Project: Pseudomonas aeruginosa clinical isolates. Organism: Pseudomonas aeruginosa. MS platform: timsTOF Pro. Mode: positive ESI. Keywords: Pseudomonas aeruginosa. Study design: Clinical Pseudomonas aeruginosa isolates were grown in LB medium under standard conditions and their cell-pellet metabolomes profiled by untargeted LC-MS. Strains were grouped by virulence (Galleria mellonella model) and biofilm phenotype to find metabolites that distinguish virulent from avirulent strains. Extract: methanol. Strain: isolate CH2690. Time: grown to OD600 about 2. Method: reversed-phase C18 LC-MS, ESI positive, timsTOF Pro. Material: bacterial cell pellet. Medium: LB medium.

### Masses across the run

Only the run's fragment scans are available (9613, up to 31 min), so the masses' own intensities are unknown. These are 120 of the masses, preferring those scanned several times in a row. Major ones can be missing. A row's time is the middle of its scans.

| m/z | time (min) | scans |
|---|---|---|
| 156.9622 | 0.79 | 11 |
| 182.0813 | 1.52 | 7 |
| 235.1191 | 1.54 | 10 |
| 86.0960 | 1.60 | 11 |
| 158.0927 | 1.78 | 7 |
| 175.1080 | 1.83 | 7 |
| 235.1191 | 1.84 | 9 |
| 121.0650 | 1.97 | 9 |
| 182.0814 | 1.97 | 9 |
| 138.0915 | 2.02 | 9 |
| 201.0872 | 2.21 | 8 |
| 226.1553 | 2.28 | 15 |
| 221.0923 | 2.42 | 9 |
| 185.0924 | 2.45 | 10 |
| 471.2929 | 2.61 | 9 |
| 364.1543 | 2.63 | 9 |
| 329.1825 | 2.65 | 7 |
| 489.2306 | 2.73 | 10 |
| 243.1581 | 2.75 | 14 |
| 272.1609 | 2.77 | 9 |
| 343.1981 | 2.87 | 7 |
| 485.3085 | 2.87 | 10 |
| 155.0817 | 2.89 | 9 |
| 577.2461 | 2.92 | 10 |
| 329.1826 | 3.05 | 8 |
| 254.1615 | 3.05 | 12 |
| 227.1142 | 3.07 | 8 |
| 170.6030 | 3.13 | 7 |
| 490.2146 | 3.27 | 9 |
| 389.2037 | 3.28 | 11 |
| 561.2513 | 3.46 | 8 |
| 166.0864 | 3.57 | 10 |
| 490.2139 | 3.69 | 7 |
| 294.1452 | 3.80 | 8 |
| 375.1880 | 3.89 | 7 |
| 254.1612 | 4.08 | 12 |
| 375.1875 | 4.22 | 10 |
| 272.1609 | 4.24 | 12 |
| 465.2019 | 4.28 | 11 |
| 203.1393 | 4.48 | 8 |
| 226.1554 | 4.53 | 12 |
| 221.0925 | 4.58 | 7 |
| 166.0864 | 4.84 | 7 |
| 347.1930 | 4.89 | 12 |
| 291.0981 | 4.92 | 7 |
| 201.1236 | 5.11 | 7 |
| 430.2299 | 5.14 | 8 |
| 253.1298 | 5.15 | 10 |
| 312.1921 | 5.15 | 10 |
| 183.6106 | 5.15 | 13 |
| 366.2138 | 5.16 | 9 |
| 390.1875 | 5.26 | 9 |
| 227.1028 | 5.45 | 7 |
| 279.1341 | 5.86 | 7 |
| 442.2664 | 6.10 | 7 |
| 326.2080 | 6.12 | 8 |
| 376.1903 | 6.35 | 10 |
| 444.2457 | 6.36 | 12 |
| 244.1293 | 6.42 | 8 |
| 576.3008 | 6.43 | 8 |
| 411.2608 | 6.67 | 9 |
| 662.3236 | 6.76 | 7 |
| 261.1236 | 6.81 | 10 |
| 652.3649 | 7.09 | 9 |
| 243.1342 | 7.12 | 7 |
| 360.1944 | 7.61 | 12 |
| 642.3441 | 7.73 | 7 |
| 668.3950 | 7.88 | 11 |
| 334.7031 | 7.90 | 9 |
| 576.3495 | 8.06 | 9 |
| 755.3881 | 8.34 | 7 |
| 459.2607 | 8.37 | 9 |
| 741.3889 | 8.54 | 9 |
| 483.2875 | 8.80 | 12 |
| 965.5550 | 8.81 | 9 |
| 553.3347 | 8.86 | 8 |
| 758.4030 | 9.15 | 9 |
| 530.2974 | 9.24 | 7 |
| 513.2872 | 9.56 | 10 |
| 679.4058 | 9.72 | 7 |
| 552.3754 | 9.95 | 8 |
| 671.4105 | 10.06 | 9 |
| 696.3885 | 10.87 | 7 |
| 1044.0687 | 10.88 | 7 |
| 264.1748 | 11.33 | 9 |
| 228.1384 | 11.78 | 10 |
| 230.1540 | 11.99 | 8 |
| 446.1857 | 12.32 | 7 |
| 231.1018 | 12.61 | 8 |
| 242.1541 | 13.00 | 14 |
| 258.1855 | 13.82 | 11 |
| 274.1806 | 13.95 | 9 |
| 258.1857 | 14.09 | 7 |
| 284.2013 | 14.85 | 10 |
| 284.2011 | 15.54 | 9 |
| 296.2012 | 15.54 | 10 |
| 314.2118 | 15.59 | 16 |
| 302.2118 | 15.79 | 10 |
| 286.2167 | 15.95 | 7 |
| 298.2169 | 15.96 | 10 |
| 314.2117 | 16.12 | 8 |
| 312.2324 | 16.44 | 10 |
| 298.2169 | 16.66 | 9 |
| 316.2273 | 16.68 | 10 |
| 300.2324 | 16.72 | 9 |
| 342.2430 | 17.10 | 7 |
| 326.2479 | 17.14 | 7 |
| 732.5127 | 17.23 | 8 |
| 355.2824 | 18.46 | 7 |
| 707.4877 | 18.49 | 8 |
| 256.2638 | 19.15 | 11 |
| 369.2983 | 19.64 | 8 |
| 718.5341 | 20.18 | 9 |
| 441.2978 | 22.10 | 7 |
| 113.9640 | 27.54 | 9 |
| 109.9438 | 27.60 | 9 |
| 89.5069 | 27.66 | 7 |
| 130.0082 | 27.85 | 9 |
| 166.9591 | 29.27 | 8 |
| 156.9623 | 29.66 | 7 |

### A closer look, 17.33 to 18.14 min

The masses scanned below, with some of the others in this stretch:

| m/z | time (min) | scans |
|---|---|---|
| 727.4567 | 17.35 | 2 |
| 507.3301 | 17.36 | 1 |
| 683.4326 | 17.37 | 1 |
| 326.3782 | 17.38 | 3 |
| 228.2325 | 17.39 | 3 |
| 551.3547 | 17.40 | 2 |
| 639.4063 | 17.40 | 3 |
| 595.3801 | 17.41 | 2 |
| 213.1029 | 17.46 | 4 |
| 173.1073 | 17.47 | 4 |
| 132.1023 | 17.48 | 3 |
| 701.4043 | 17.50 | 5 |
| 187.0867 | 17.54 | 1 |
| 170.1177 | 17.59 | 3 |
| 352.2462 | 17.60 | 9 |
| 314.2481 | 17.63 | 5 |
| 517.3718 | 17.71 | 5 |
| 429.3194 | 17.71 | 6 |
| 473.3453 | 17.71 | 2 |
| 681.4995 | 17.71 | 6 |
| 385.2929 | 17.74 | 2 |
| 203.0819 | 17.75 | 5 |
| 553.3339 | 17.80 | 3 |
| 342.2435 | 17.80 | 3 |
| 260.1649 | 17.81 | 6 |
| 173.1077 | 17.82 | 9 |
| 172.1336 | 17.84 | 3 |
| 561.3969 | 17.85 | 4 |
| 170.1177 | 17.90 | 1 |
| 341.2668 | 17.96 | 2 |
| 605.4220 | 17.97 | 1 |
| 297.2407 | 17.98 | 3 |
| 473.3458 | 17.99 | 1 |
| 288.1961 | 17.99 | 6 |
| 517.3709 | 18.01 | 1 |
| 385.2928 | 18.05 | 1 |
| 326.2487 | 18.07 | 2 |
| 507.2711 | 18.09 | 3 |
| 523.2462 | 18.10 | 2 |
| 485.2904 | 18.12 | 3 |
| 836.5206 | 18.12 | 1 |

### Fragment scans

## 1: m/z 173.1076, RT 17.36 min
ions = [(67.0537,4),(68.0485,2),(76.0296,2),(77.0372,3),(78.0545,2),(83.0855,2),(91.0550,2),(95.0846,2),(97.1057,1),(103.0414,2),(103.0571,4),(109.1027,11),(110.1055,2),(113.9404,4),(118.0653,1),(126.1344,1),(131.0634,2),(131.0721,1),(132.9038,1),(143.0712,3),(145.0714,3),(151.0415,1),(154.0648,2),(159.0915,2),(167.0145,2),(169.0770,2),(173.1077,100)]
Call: Ion formula probably C11H13N2+.

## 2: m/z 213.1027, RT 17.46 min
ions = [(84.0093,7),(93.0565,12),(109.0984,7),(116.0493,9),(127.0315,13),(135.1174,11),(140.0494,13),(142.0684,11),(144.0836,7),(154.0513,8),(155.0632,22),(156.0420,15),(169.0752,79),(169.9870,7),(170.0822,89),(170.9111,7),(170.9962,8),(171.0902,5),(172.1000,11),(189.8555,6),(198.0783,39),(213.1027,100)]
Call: Ion formula C13H13N2O+; adduct and structure open. This scan alone may not settle the call.

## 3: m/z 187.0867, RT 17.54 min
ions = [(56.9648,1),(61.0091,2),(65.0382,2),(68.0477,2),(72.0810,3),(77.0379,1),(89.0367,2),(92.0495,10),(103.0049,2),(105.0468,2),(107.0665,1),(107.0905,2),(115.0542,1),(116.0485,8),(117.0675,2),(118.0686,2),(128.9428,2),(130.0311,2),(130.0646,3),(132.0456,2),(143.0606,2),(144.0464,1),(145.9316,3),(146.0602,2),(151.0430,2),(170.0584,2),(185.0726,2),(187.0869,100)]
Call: Tentatively Deoxyvasicinone, O=c1c2ccccc2nc2n1CCC2 (C11H10N2O, [M+H]+).

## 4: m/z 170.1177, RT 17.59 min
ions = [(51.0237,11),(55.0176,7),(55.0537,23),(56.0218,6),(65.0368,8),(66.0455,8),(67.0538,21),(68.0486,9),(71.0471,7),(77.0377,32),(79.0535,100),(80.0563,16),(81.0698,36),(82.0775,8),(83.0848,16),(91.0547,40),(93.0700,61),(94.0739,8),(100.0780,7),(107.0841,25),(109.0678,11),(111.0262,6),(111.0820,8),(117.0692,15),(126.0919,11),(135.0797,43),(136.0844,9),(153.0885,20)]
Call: Ion formula C9H16NO2+; adduct and structure open. This scan alone may not settle the call. (p = 0.97).
Assigned peaks: 135.0797 C9H11O+ (loss of H2O + NH3); 126.0919 C7H12NO+ (loss of C2H4O); 117.0692 C9H9+ (loss of 2 H2O + NH3); 93.0700 C7H9+ (loss of C2H7NO2); 91.0547 C7H7+; 83.0848 C6H11+ (loss of C3H5NO2); 81.0698 C6H9+ (loss of C3H7NO2); 79.0535 C6H7+ (loss of C3H9NO2); 77.0377 C6H5+; 68.0486 C4H6N+; 67.0538 C5H7+; 55.0537 C4H7+; 55.0176 C3H3O+; 51.0237 C4H3+

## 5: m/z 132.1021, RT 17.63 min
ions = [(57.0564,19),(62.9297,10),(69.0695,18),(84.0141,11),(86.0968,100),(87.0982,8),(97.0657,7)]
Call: [M+H]+ of C6H13NO2; a weak lead is Leucine, CC(C)CC(N)C(=O)O or something close to it. (p = 0.52). Class: Carboxylic acids and derivatives. This scan alone may not settle the call.
Assigned peaks: 97.0657 C6H9O+ (loss of H2O + NH3); 86.0968 C5H12N+ (loss of CH2O2); 69.0695 C5H9+ (loss of CH5NO2)

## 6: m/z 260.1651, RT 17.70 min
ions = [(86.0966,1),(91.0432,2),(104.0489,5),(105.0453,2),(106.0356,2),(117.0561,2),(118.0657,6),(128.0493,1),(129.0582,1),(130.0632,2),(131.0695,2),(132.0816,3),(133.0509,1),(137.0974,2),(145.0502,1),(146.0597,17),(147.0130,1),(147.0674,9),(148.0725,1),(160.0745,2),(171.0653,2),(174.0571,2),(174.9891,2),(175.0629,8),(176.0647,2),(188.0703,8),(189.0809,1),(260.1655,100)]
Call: Tentatively 2-heptyl-3-hydroxy-4(1H)-Quinolone, CCCCCCCc1nc2ccccc2c(O)c1O (C16H21NO2, [M+H]+). (p = 0.68). Class: Quinolines and derivatives.
Chance of each structure for C16H21NO2 [M+H]+: 2-heptyl-3-hydroxy-4(1H)-Quinolone, CCCCCCCc1nc2ccccc2c(O)c1O (0.68); something else (0.32)
Assigned peaks: 260.1655 C16H22NO2+ (precursor); 188.0703 C11H10NO2+ (loss of C5H12); 175.0629 C10H9NO2+•; 147.0674 C9H9NO+•; 146.0597 C9H8NO+; 132.0816 C9H10N+; 128.0493 C9H6N+; 118.0657 C8H8N+; 104.0489 C7H6N+; 86.0966 C5H12N+

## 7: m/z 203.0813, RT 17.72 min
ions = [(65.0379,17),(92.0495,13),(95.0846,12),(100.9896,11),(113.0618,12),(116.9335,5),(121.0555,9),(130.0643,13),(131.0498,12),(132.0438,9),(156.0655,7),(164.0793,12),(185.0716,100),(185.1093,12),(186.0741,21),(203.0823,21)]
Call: C11H11N2O2+; most likely C11H10N2O2 as [M+H]+. No structure assigned. (p = 0.96).
Chance of each structure for C11H10N2O2 [M+H]+: Vasicinone, O=c1c2ccccc2nc2n1CCC2O (0.22); 3,5-diaminonaphthalene-2-carboxylic acid, Nc1cc2c(N)cccc2cc1C(=O)O (0.04); 1,5-diaminonaphthalene-2-carboxylic acid, Nc1cccc2c(N)c(C(=O)O)ccc12 (0.03); something else (0.71)
Assigned peaks: 203.0823 C11H11N2O2+ (precursor); 185.0716 C11H9N2O+ (loss of H2O); 132.0438 C8H6NO+ (loss of C3H5NO); 131.0498 C9H7O+ (loss of C2H4N2O); 130.0643 C9H8N+ (loss of C2H3NO2); 92.0495 C6H6N+; 65.0379 C5H5+

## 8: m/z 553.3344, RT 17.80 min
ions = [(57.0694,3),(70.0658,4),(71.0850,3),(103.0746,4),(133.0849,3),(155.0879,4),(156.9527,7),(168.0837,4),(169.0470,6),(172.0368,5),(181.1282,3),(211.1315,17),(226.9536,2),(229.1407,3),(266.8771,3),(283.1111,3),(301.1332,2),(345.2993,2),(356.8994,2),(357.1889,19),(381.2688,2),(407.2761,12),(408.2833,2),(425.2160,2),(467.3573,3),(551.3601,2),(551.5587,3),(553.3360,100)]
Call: Mass differences fit C6H10O4 to 407.2761. By mass alone: 71.0850 C5H11+, 70.0658 C4H8N+, 57.0694 C4H9+.

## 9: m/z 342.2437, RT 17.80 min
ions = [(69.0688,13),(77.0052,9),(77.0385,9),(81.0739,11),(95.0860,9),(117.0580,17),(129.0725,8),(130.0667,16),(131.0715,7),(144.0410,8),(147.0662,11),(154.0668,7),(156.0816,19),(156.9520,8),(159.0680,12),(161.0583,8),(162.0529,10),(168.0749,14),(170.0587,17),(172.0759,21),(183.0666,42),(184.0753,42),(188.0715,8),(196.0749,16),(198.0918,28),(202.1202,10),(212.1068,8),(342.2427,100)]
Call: By mass alone: 156.0816 C11H10N+, 95.0860 C7H11+, 77.0385 C6H5+.

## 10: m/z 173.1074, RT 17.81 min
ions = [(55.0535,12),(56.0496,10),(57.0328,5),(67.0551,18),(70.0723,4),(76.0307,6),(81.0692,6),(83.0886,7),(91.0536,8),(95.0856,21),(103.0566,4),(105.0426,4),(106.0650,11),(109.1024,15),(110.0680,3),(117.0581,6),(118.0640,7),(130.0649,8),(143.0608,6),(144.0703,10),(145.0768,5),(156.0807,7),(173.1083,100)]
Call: Ion formula C11H13N2+; adduct and structure open. (p = 0.94).
Assigned peaks: 173.1083 C11H13N2+ (precursor); 156.0807 C11H10N+ (loss of NH3); 145.0768 C9H9N2+ (loss of C2H4); 143.0608 C9H7N2+ (loss of C2H6); 130.0649 C9H8N+ (loss of C2H5N); 117.0581 C8H7N+•; 106.0650 C7H8N+ (loss of C4H5N); 95.0856 C7H11+ (loss of C4H2N2); 91.0536 C7H7+ (loss of C4H6N2); 81.0692 C6H9+ (loss of C5H4N2); 76.0307 C6H4+•; 67.0551 C5H7+; 56.0496 C3H6N+; 55.0535 C4H7+

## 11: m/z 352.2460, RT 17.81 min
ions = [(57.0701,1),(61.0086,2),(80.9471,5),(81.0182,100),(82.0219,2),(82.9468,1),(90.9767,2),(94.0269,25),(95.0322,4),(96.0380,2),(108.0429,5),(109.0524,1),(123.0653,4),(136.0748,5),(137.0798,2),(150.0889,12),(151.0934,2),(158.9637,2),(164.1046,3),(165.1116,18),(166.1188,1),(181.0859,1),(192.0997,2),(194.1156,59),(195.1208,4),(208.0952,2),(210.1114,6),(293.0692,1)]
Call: C18H35NNaO4+; most likely C18H35NO4 as [M+Na]+. No structure assigned. (p = 0.77).
Chance of each structure for C18H35NO4 [M+Na]+: CCCCCCCCC1OOC(CCCCCCCC(N)=O)O1 (in silico) (0.19); something else (0.81)
Assigned peaks: 194.1156 C9H17NNaO2+; 165.1116 C7H17O4+; 150.0889 C7H13NNaO+; 108.0429 C4H7NNaO+; 94.0269 C3H5NNaO+

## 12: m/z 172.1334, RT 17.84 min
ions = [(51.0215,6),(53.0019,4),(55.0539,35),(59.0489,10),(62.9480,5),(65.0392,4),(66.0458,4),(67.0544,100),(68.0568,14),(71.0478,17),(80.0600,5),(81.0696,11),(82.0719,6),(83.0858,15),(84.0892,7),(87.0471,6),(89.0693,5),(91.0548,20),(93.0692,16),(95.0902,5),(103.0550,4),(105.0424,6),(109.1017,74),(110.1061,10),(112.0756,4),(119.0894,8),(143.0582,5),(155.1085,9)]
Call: Ion formula C9H18NO2+; adduct and structure open. (p = 1.00).
Assigned peaks: 109.1017 C8H13+ (loss of CH5NO2); 93.0692 C7H9+; 91.0548 C7H7+; 83.0858 C6H11+ (loss of C3H7NO2); 81.0696 C6H9+ (loss of C3H9NO2); 67.0544 C5H7+; 65.0392 C5H5+; 59.0489 C3H7O+; 55.0539 C4H7+

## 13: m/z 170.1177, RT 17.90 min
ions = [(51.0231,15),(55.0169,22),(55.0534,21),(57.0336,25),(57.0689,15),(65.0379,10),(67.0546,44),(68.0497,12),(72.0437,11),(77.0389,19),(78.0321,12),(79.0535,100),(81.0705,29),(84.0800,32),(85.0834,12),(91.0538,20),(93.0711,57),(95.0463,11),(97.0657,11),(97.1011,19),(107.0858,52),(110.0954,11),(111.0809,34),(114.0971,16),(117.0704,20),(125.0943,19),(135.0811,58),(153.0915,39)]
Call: Ion formula C9H16NO2+; adduct and structure open. (p = 1.00).
Assigned peaks: 153.0915 C9H13O2+ (loss of NH3); 135.0811 C9H11O+ (loss of H2O + NH3); 117.0704 C9H9+ (loss of 2 H2O + NH3); 111.0809 C7H11O+ (loss of C2H5NO); 107.0858 C8H11+ (loss of CH5NO2); 97.1011 C7H13+ (loss of C2H3NO2); 97.0657 C6H9O+ (loss of C3H7NO); 91.0538 C7H7+; 84.0800 C5H10N+ (loss of C4H6O2); 81.0705 C6H9+ (loss of C3H7NO2); 79.0535 C6H7+ (loss of C3H9NO2); 77.0389 C6H5+; 72.0437 C3H6NO+ (loss of C6H10O); 68.0497 C4H6N+; 67.0546 C5H7+; 65.0379 C5H5+; 57.0336 C3H5O+; 55.0534 C4H7+; 51.0231 C4H3+

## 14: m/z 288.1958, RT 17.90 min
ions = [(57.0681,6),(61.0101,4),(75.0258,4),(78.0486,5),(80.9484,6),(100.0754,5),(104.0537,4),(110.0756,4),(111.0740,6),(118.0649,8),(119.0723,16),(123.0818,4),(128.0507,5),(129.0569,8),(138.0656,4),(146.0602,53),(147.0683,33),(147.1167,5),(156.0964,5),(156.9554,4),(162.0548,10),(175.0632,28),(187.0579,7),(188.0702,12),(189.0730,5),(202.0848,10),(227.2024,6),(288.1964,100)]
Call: Ion formula C18H26NO2+; adduct and structure open. (p = 1.00). Class: Quinolines and derivatives.
Assigned peaks: 288.1964 C18H26NO2+ (precursor); 188.0702 C11H10NO2+; 175.0632 C10H9NO2+•; 162.0548 C9H8NO2+; 147.1167 C11H15+; 147.0683 C9H9NO+•; 146.0602 C9H8NO+; 129.0569 C9H7N+•; 119.0723 C8H9N+•; 118.0649 C8H8N+; 100.0754 C5H10NO+

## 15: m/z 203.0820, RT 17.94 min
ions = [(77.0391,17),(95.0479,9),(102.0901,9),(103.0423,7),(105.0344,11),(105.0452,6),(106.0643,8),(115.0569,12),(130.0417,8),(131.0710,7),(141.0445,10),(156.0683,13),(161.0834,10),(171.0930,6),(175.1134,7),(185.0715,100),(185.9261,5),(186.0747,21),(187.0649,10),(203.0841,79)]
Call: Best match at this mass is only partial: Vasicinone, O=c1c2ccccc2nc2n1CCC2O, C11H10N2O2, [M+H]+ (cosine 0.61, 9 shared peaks). Ranked ion formulas (unconfirmed): C11H11N2O2+, score 0.92. The first would be C11H10N2O2 as [M+H]+. If C11H11N2O2+: assigned product ions: 185.0715 C11H9N2O+, 141.0445 C9H5N2+, 106.0643 C7H8N+, 105.0452 C6H5N2+, 105.0344 C7H5O+, 77.0391 C6H5+. Mass differences fit H2O to 185.0715.

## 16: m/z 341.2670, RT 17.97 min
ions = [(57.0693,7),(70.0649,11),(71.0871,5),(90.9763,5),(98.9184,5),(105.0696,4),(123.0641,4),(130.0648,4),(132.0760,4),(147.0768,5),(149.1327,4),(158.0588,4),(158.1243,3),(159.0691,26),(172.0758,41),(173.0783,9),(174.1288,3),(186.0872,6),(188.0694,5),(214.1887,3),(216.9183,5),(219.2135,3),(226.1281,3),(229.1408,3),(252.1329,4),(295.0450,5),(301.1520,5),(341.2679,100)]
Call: Ion formula probably C23H34NO+. What was isolated is the M+1 isotope of that ion.

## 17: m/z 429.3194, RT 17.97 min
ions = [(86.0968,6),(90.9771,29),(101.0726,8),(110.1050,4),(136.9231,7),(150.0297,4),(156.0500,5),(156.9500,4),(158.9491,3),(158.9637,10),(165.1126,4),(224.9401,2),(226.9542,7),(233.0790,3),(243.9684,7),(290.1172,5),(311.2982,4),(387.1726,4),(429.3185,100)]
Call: By mass alone: 150.0297 C6H4N3O2+, 86.0968 C5H12N+.

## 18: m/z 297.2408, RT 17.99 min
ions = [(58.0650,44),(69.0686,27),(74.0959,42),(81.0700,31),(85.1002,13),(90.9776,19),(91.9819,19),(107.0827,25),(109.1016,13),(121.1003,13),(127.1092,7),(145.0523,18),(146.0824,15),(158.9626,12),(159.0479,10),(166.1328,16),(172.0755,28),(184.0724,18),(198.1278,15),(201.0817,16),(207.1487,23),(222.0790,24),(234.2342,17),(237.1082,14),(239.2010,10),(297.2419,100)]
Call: By mass alone: 81.0700 C6H9+, 74.0959 C4H12N+, 58.0650 C3H8N+.

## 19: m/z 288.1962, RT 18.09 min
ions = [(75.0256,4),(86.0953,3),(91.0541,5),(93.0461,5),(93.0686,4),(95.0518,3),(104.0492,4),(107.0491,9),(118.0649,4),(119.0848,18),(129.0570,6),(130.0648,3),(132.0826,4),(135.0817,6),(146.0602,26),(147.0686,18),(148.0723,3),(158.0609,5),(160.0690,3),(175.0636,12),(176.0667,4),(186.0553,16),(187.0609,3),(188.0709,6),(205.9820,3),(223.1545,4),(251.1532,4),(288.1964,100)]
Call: Ion formula C18H26NO2+; adduct and structure open. (p = 0.98).
Assigned peaks: 288.1964 C18H26NO2+ (precursor); 188.0709 C11H10NO2+; 175.0636 C10H9NO2+•; 158.0609 C10H8NO+; 147.0686 C9H9NO+•; 146.0602 C9H8NO+; 130.0648 C9H8N+; 129.0570 C9H7N+•; 119.0848 C9H11+; 118.0649 C8H8N+; 107.0491 C7H7O+; 104.0492 C7H6N+; 91.0541 C7H7+

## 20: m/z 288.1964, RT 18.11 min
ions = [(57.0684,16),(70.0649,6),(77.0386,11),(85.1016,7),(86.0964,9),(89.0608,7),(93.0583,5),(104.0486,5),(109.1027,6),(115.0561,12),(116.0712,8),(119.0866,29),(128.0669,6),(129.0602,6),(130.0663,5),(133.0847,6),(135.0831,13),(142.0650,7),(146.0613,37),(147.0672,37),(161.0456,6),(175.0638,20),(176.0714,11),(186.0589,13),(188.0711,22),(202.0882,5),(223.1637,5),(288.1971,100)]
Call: Ion formula C18H26NO2+; adduct and structure open. (p = 0.97).
Assigned peaks: 288.1971 C18H26NO2+ (precursor); 188.0711 C11H10NO2+; 176.0714 C10H10NO2+; 175.0638 C10H9NO2+•; 147.0672 C9H9NO+•; 142.0650 C10H8N+; 119.0866 C9H11+; 116.0712 C5H10NO2+; 104.0486 C7H6N+; 93.0583 C6H7N+•; 86.0964 C5H12N+; 85.1016 C6H13+; 77.0386 C6H5+; 70.0649 C4H8N+

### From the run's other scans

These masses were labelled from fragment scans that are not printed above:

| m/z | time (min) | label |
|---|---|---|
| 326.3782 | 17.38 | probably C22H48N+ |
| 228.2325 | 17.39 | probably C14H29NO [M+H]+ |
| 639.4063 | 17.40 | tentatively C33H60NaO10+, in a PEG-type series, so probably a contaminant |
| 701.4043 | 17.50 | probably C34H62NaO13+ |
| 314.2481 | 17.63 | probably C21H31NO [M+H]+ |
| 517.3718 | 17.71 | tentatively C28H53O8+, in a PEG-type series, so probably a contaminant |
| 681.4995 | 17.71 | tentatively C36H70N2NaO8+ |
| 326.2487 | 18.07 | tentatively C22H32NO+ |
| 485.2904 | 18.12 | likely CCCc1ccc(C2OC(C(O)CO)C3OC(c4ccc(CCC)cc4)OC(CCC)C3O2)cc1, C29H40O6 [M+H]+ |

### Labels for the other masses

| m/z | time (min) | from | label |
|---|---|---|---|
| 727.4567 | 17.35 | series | likely a PEG-type polymer or detergent, one of a series with steps of C2H4O |
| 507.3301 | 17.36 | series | likely a PEG-type polymer or detergent, one of a series with steps of C2H4O |
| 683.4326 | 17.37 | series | likely a PEG-type polymer or detergent, one of a series with steps of C2H4O |
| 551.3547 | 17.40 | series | likely a PEG-type polymer or detergent, one of a series with steps of C2H4O |
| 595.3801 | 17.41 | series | likely a PEG-type polymer or detergent, one of a series with steps of C2H4O |
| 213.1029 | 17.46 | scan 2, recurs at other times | probably C13H13N2O+ (perhaps background, or a peak's tail) |
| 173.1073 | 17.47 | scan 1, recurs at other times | tentatively C11H13N2+ (perhaps background, or a peak's tail) |
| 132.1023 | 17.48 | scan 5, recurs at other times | tentatively Leucine or an isomer, C6H13NO2 [M+H]+ (perhaps background, or a peak's tail) |
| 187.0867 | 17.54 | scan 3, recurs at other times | tentatively Deoxyvasicinone, C11H10N2O [M+H]+ (perhaps background, or a peak's tail) |
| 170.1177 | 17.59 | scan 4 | probably C9H16NO2+ |
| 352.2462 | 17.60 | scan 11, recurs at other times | probably C18H35NO4 [M+Na]+ (perhaps background, or a peak's tail) |
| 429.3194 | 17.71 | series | likely a PEG-type polymer or detergent, one of a series with steps of C2H4O |
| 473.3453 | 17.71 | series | likely a PEG-type polymer or detergent, one of a series with steps of C2H4O |
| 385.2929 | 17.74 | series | likely a PEG-type polymer or detergent, one of a series with steps of C2H4O |
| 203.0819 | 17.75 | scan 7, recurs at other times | probably C11H10N2O2 [M+H]+ (perhaps background, or a peak's tail) |
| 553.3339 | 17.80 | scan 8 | unknown |
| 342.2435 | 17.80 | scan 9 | unknown |
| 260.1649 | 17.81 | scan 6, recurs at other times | tentatively 2-heptyl-3-hydroxy-4(1H)-Quinolone, C16H21NO2 [M+H]+ (perhaps background, or a peak's tail) |
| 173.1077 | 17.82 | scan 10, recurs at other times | C11H13N2+ (perhaps background, or a peak's tail) |
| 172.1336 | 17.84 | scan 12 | C9H18NO2+ |
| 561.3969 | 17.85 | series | likely a PEG-type polymer or detergent, one of a series with steps of C2H4O |
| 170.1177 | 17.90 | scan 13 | C9H16NO2+ |
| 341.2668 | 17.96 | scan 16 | perhaps an isotope peak of C23H34NO+, in a PEG-type series, so probably a contaminant |
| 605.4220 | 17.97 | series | likely a PEG-type polymer or detergent, one of a series with steps of C2H4O |
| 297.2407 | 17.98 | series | likely a PEG-type polymer or detergent, one of a series with steps of C2H4O |
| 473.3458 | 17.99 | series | likely a PEG-type polymer or detergent, one of a series with steps of C2H4O |
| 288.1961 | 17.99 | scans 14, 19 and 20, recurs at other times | C18H26NO2+ (perhaps background, or a peak's tail) |
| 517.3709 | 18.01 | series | likely a PEG-type polymer or detergent, one of a series with steps of C2H4O |
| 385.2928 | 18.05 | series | likely a PEG-type polymer or detergent, one of a series with steps of C2H4O |
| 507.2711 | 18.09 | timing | probably [M+Na]+ of the molecule that gives 485.2904 (C29H40O6) |
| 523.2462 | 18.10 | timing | probably [M+K]+ of the molecule that gives 485.2904 (C29H40O6) |
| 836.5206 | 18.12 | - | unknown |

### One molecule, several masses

- At 18.12 min, 3 masses probably come from one molecule, likely CCCc1ccc(C2OC(C(O)CO)C3OC(c4ccc(CCC)cc4)OC(CCC)C3O2)cc1 (C29H40O6): 485.2904 [M+H]+, 507.2711 [M+Na]+ and 523.2462 [M+K]+.